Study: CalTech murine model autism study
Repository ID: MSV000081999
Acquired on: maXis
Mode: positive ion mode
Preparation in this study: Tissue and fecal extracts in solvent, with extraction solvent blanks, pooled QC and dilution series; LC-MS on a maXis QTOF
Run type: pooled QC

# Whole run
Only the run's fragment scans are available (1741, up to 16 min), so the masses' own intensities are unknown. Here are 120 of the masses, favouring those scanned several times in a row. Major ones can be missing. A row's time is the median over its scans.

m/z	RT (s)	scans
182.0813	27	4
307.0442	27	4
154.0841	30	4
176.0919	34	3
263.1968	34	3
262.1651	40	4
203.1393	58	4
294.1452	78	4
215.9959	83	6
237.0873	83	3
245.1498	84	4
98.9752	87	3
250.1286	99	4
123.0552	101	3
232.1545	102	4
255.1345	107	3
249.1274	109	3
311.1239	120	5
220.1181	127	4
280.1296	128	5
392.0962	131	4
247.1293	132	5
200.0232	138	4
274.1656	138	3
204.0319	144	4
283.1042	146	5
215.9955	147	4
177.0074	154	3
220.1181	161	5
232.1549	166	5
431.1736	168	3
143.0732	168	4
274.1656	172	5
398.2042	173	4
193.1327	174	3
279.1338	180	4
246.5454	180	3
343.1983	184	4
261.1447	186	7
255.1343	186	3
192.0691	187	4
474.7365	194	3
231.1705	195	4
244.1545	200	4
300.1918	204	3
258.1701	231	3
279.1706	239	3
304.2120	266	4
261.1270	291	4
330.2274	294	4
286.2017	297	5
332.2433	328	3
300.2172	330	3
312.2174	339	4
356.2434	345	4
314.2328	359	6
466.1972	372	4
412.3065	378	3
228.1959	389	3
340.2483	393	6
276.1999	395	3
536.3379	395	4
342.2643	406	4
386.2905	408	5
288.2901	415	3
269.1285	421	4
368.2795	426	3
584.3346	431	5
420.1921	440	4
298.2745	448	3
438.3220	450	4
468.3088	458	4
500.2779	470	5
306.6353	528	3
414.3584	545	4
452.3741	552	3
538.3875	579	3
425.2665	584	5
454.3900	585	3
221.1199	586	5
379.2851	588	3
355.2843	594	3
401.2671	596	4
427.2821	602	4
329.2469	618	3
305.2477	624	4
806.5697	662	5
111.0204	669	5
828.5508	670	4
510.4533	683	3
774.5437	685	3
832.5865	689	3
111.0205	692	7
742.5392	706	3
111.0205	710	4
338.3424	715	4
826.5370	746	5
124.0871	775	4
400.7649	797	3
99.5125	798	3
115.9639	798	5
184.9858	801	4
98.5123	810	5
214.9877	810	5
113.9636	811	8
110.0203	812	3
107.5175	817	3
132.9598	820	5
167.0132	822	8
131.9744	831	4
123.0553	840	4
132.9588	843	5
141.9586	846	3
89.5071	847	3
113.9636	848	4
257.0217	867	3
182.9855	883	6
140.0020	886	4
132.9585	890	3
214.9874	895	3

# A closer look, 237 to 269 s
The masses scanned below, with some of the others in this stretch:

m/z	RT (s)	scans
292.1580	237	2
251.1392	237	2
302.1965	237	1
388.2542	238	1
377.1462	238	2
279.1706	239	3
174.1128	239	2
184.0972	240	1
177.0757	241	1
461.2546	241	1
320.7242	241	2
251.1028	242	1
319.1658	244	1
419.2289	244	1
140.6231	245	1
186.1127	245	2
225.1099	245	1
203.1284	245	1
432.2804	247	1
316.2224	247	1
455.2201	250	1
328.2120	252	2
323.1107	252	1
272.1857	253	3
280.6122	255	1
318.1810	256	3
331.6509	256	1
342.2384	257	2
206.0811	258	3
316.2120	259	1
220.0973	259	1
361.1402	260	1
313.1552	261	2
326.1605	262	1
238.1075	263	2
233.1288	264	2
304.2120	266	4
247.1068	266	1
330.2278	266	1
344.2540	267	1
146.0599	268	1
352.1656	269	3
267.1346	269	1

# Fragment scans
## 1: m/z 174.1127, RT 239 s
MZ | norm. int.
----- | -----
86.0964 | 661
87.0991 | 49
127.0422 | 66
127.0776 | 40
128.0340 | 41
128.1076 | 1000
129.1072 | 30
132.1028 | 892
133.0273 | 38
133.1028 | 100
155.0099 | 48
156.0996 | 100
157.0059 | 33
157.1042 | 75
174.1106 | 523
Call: N-acetyl-l-leucine, C8H15NO3, [M+H]+, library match (level 2). SMILES CC(=O)NC(CC(C)C)C(=O)O A positional isomer or stereoisomer could give the same spectrum.
Annotated peaks:
  86.0964 C5H12N+ loss of C3H4O3
  128.1076 C7H14NO+ loss of CH2O2
  132.1028 C6H14NO2+ loss of C2H2O
  174.1106 C8H16NO3+ (precursor)

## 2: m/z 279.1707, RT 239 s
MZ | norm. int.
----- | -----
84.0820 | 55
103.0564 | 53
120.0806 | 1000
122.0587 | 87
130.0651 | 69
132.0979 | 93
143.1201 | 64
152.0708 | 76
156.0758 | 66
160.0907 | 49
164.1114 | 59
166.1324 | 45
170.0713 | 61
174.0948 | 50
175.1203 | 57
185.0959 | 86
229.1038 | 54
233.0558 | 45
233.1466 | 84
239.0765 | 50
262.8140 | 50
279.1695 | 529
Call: Ion C15H23N2O3+, likely [M+H]+ of C15H22N2O3; structure open. Likely class: Carboxylic acids and derivatives.
Annotated peaks:
  120.0806 C8H10N+ loss of C7H13NO3
  130.0651 C9H8N+ loss of C6H15NO3
  152.0708 C8H10NO2+ loss of C7H13NO
  185.0959 C13H13O+
  279.1695 C15H23N2O3+ (precursor)

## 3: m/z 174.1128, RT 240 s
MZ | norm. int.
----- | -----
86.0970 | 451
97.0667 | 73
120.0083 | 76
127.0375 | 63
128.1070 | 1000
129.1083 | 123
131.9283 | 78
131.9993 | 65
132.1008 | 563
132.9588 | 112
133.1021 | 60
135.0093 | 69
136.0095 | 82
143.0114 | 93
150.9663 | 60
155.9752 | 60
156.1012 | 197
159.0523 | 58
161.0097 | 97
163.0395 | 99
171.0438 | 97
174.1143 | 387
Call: Ion C8H16NO3+, likely [M+H]+ of C8H15NO3; structure open. This scan alone may not settle the call.
Ranked candidates for C8H15NO3 [M+H]+:
  N-acetyl-l-leucine, CC(=O)NC(CC(C)C)C(=O)O, p=23%
  N-Acetyl-allo-isoleucine, CCC(C)C(NC(C)=O)C(=O)O, p=9%
  N-acetyl-d-norleucine, CCCCC(NC(C)=O)C(=O)O, p=3%
  something else, p=65%
Annotated peaks:
  86.0970 C5H12N+ loss of C3H4O3
  128.1070 C7H14NO+ loss of CH2O2
  156.1012 C8H14NO2+ loss of H2O
  174.1143 C8H16NO3+ (precursor)

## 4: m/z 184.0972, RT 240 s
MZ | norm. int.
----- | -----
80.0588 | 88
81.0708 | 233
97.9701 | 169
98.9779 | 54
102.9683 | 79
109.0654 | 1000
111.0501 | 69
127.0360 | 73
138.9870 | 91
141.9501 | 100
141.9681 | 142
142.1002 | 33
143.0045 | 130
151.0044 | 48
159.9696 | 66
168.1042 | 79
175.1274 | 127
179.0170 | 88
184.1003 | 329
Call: Tentative composition C9H14NO3+.
Annotated peaks:
  81.0708 C6H9+ loss of C3H5NO3
  109.0654 C7H9O+ loss of C2H5NO2

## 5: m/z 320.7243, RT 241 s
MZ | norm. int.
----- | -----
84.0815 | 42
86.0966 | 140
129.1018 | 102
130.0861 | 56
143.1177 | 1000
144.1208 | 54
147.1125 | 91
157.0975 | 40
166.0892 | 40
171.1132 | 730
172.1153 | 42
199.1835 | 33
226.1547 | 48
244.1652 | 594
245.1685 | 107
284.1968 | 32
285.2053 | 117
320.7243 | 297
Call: Low-mass fragments fit 86.0966 C5H12N+.

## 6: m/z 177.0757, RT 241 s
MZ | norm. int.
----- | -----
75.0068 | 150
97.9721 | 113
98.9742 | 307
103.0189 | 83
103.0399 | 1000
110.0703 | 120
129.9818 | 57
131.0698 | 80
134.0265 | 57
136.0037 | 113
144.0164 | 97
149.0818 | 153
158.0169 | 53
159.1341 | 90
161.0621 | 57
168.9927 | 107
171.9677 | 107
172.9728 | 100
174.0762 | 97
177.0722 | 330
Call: Ion C7H13O5+, likely [M+H]+ of C7H12O5; structure open.
Annotated peaks:
  75.0068 C2H3O3+ loss of C5H10O2
  103.0399 C4H7O3+ loss of C3H6O2
  131.0698 C6H11O3+ loss of CH2O2
  149.0818 C6H13O4+ loss of CO

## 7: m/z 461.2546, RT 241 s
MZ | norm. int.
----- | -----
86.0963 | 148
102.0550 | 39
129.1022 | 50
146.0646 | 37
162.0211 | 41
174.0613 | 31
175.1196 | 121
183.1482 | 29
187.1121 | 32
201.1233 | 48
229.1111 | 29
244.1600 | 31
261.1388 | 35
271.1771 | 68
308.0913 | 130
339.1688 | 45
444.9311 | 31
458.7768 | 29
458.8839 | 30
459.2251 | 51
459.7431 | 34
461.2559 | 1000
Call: Low-mass fragments fit 102.0550 C4H8NO2+, 86.0963 C5H12N+. Often a marker: 86.0963 (leucine or isoleucine immonium); isomers are possible.

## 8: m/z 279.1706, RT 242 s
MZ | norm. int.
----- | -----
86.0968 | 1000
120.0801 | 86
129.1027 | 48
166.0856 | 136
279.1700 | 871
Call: Ion C15H23N2O3+, likely [M+H]+ of C15H22N2O3; structure open. This scan alone may not settle the call.
Ranked candidates for C15H22N2O3 [M+H]+:
  H-Ile-Phe, CCC(C)C(N)C(=O)NC(Cc1ccccc1)C(=O)O, p=39%
  H-Leu-Phe-OH, CC(C)CC(N)C(=O)NC(Cc1ccccc1)C(=O)O, p=8%
  tolycaine, CCN(CC)CC(=O)Nc1c(C)cccc1C(=O)OC, p=4%
  something else, p=49%
Annotated peaks:
  86.0968 C5H12N+ loss of C10H11NO3
  120.0801 C8H10N+ loss of C7H13NO3
  129.1027 C6H13N2O+ loss of C9H10O2
  166.0856 C9H12NO2+ loss of C6H11NO
  279.1700 C15H23N2O3+ (precursor)

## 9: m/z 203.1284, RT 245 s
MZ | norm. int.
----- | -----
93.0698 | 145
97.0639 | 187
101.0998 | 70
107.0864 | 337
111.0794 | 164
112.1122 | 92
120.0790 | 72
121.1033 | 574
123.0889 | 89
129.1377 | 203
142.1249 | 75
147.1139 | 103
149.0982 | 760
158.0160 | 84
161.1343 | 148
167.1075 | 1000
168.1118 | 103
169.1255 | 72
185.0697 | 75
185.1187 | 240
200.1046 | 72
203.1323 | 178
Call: Tentative composition C10H19O4+. The call may need more than this one scan.

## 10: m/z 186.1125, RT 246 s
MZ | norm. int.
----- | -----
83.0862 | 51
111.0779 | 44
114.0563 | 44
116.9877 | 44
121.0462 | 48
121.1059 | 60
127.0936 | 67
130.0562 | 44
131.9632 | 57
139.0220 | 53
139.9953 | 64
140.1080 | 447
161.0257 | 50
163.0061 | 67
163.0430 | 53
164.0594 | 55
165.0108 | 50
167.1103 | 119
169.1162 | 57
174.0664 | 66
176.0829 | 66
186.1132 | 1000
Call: Ion formula C9H16NO3+; adduct and structure open.

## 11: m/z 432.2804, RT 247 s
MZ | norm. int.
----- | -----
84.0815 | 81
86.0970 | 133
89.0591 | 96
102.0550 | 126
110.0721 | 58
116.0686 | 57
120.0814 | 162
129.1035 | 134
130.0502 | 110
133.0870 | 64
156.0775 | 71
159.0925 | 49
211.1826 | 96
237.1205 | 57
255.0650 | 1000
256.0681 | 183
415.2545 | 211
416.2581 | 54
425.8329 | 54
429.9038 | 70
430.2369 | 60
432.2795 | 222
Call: Tentative composition C18H42NO10+. The call may need more than this one scan.

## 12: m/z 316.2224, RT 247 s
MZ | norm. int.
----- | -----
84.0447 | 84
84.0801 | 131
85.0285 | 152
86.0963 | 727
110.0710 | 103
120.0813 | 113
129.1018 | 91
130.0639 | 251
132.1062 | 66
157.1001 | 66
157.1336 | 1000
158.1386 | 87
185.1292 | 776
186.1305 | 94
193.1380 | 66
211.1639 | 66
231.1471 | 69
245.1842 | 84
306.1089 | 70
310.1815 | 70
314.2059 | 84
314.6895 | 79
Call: Low-mass fragments fit 157.1336 C8H17N2O+, 110.0710 C5H8N3+, 86.0963 C5H12N+, 85.0285 C4H5O2+, 84.0801 C5H10N+, 84.0447 C4H6NO+. Often a marker: 86.0963 (leucine or isoleucine immonium); isomers are possible.

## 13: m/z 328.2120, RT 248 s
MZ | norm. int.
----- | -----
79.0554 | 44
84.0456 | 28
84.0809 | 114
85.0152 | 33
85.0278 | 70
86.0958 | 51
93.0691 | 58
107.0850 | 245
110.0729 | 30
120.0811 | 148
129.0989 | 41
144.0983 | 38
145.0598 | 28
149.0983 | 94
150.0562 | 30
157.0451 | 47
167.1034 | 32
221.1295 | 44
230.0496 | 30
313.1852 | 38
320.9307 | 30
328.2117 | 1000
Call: Tentative composition C17H30NO5+.
Annotated peaks:
  84.0809 C5H10N+
  85.0278 C4H5O2+
  86.0958 C5H12N+
  93.0691 C7H9+
  107.0850 C8H11+
  120.0811 C8H10N+
  328.2117 C17H30NO5+ (precursor)

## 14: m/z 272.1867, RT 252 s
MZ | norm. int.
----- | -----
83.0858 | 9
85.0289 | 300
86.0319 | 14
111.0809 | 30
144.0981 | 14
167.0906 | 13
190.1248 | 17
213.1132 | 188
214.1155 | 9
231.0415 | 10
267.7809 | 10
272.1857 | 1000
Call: Tentative composition C14H26NO4+. This scan alone may not settle the call.
Annotated peaks:
  85.0289 C4H5O2+ loss of C10H21NO2
  111.0809 C7H11O+ loss of C7H15NO3
  213.1132 C11H17O4+ loss of C3H9N
  272.1857 C14H26NO4+ (precursor)

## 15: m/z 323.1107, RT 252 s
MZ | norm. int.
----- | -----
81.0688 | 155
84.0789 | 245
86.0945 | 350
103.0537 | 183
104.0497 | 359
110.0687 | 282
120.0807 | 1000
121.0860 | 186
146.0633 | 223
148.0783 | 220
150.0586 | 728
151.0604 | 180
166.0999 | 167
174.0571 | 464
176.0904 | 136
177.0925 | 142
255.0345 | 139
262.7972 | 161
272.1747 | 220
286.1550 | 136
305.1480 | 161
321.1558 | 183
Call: Low-mass fragments fit 120.0807 C8H10N+, 104.0497 C7H6N+, 103.0537 C8H7+. Often a marker: 120.0807 (phenylalanine immonium); isomers are possible.

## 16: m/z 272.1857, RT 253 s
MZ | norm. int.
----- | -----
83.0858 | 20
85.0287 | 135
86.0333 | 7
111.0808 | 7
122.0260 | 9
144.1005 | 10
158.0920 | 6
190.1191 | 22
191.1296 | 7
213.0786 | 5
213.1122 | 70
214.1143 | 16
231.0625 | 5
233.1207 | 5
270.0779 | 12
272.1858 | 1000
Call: Ion formula C14H26NO4+; adduct and structure open. This scan alone may not settle the call.
Annotated peaks:
  83.0858 C6H11+ loss of C8H15NO4
  85.0287 C4H5O2+ loss of C10H21NO2
  111.0808 C7H11O+ loss of C7H15NO3
  213.1122 C11H17O4+ loss of C3H9N
  272.1858 C14H26NO4+ (precursor)

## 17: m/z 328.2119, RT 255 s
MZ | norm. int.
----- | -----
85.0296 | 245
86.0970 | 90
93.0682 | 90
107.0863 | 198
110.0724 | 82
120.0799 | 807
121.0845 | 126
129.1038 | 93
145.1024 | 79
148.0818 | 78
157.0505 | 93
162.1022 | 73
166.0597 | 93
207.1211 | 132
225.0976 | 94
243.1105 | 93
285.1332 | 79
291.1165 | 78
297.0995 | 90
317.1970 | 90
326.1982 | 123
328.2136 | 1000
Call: Low-mass fragments fit 162.1022 C9H12N3+, 107.0863 C8H11+, 86.0970 C5H12N+.

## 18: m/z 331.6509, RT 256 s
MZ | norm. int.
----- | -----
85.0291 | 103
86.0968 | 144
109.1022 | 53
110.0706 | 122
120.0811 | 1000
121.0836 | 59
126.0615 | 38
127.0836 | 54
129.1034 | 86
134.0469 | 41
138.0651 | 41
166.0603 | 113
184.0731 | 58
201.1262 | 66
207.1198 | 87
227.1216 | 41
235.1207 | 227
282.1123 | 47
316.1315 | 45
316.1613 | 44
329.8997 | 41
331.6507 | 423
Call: Low-mass fragments fit 120.0811 C8H10N+, 86.0968 C5H12N+, 85.0291 C4H5O2+. Often a marker: 120.0811 (phenylalanine immonium); isomers are possible.

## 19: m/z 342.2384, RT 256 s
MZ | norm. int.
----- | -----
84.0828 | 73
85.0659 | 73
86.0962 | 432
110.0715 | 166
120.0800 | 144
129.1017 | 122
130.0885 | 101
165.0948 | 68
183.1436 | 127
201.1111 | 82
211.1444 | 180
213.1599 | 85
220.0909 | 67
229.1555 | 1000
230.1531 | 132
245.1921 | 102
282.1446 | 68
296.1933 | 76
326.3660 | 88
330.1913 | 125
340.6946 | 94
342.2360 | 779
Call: Low-mass fragments fit 110.0715 C5H8N3+, 86.0962 C5H12N+. Often a marker: 110.0715 (histidine immonium), 86.0962 (leucine or isoleucine immonium); isomers are possible. Candidate ion formulas, none certain: C17H32N3O4+, score 0.14.

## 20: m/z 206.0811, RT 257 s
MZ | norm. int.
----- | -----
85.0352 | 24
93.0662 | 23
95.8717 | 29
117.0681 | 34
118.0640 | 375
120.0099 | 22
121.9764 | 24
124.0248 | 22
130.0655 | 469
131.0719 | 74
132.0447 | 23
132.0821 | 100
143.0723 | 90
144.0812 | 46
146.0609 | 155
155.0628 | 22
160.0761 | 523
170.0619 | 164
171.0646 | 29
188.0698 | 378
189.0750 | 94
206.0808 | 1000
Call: Level 2: Indolelactic acid | C11H11NO3 | [M+H]+ | O=C(O)C(O)Cc1c[nH]c2ccccc12.
Annotated peaks:
  130.0655 C9H8N+ indolylmethyl (quinolinium)
  143.0723 C10H9N+•
  144.0812 C10H10N+ loss of CH2O3
  146.0609 C9H8NO+ loss of C2H4O2
  160.0761 C10H10NO+ loss of CH2O2
  206.0808 C11H12NO3+ (precursor)

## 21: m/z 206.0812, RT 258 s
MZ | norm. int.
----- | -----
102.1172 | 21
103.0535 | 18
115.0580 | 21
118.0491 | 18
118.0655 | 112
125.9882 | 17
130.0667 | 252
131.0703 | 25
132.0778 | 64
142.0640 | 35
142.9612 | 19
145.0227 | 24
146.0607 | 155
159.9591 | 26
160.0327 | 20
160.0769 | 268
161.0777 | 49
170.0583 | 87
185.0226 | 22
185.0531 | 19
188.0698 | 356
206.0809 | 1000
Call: Ion formula C11H12NO3+; adduct and structure open. This scan alone may not settle the call.

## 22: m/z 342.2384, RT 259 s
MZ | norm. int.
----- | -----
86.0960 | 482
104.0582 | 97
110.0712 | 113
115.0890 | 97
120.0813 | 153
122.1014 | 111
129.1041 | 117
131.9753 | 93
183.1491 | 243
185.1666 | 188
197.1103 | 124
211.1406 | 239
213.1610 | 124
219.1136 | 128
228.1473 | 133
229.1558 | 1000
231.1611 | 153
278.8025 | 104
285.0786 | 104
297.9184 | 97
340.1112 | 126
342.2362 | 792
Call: Low-mass fragments fit 120.0813 C8H10N+, 110.0712 C5H8N3+, 86.0960 C5H12N+. Often a marker: 120.0813 (phenylalanine immonium), 86.0960 (leucine or isoleucine immonium); isomers are possible. Candidate ion formulas, none certain: C17H32N3O4+, score 0.18. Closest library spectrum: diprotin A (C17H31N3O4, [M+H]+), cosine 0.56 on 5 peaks; too weak to name it.

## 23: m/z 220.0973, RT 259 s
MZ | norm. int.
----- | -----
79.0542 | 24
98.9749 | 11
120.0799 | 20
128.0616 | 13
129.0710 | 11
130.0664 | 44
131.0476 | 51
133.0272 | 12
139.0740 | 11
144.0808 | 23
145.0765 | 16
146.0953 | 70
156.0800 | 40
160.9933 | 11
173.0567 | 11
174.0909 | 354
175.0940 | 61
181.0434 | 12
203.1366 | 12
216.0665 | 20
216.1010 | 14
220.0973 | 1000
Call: Ion formula C12H14NO3+; adduct and structure open.
Annotated peaks:
  79.0542 C6H7+ loss of C6H7NO3
  144.0808 C10H10N+ loss of C2H4O3
  156.0800 C11H10N+ loss of CH2O2 + H2O
  174.0909 C11H12NO+ loss of CH2O2
  220.0973 C12H14NO3+ (precursor)

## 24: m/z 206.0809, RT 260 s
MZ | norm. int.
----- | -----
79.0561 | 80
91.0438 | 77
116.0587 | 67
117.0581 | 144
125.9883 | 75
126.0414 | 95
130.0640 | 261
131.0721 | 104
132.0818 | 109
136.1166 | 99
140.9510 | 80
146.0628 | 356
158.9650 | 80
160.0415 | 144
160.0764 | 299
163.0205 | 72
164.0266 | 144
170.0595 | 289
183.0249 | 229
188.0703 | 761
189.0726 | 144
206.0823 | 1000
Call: Ion formula C11H12NO3+; adduct and structure open.

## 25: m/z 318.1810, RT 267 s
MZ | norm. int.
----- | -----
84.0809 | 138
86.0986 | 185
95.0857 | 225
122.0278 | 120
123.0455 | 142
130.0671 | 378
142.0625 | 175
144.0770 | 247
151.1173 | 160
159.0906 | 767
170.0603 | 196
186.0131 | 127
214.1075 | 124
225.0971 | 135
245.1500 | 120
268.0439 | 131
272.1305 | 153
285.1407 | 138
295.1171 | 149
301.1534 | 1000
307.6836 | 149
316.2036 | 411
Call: Ion C17H24N3O3+, likely [M+H]+ of C17H23N3O3; structure open.

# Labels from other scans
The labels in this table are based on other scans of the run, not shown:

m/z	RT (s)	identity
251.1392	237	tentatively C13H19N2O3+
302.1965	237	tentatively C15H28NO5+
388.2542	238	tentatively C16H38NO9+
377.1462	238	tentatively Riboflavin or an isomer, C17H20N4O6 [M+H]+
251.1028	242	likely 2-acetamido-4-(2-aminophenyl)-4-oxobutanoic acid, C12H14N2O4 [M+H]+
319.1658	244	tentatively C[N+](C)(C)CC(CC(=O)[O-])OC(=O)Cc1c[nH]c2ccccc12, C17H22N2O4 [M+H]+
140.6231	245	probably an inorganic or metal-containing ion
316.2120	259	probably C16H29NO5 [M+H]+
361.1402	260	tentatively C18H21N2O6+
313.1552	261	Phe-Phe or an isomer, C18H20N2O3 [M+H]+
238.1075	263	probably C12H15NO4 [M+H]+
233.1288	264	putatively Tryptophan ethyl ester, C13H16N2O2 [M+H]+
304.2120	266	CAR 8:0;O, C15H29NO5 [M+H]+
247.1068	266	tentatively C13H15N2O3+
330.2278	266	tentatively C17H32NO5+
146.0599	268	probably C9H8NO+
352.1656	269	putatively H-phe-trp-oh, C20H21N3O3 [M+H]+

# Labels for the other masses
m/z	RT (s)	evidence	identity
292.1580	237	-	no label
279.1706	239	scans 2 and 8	probably C15H22N2O3 [M+H]+
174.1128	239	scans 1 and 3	putatively N-acetyl-l-leucine or an isomer, C8H15NO3 [M+H]+
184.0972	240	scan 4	tentatively C9H14NO3+
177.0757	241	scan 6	probably C7H12O5 [M+H]+
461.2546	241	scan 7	no label
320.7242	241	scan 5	no label
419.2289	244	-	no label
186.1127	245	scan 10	probably C9H16NO3+
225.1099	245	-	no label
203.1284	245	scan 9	tentatively C10H19O4+
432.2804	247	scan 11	tentatively C18H42NO10+
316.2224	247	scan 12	no label
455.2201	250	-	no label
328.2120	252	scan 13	tentatively C17H30NO5+
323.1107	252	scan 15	no label
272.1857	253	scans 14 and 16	tentatively C14H26NO4+
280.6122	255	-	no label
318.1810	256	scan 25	probably C17H23N3O3 [M+H]+
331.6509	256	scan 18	no label
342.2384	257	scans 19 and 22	no label
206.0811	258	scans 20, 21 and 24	putatively Indolelactic acid, C11H11NO3 [M+H]+
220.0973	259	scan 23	C12H14NO3+
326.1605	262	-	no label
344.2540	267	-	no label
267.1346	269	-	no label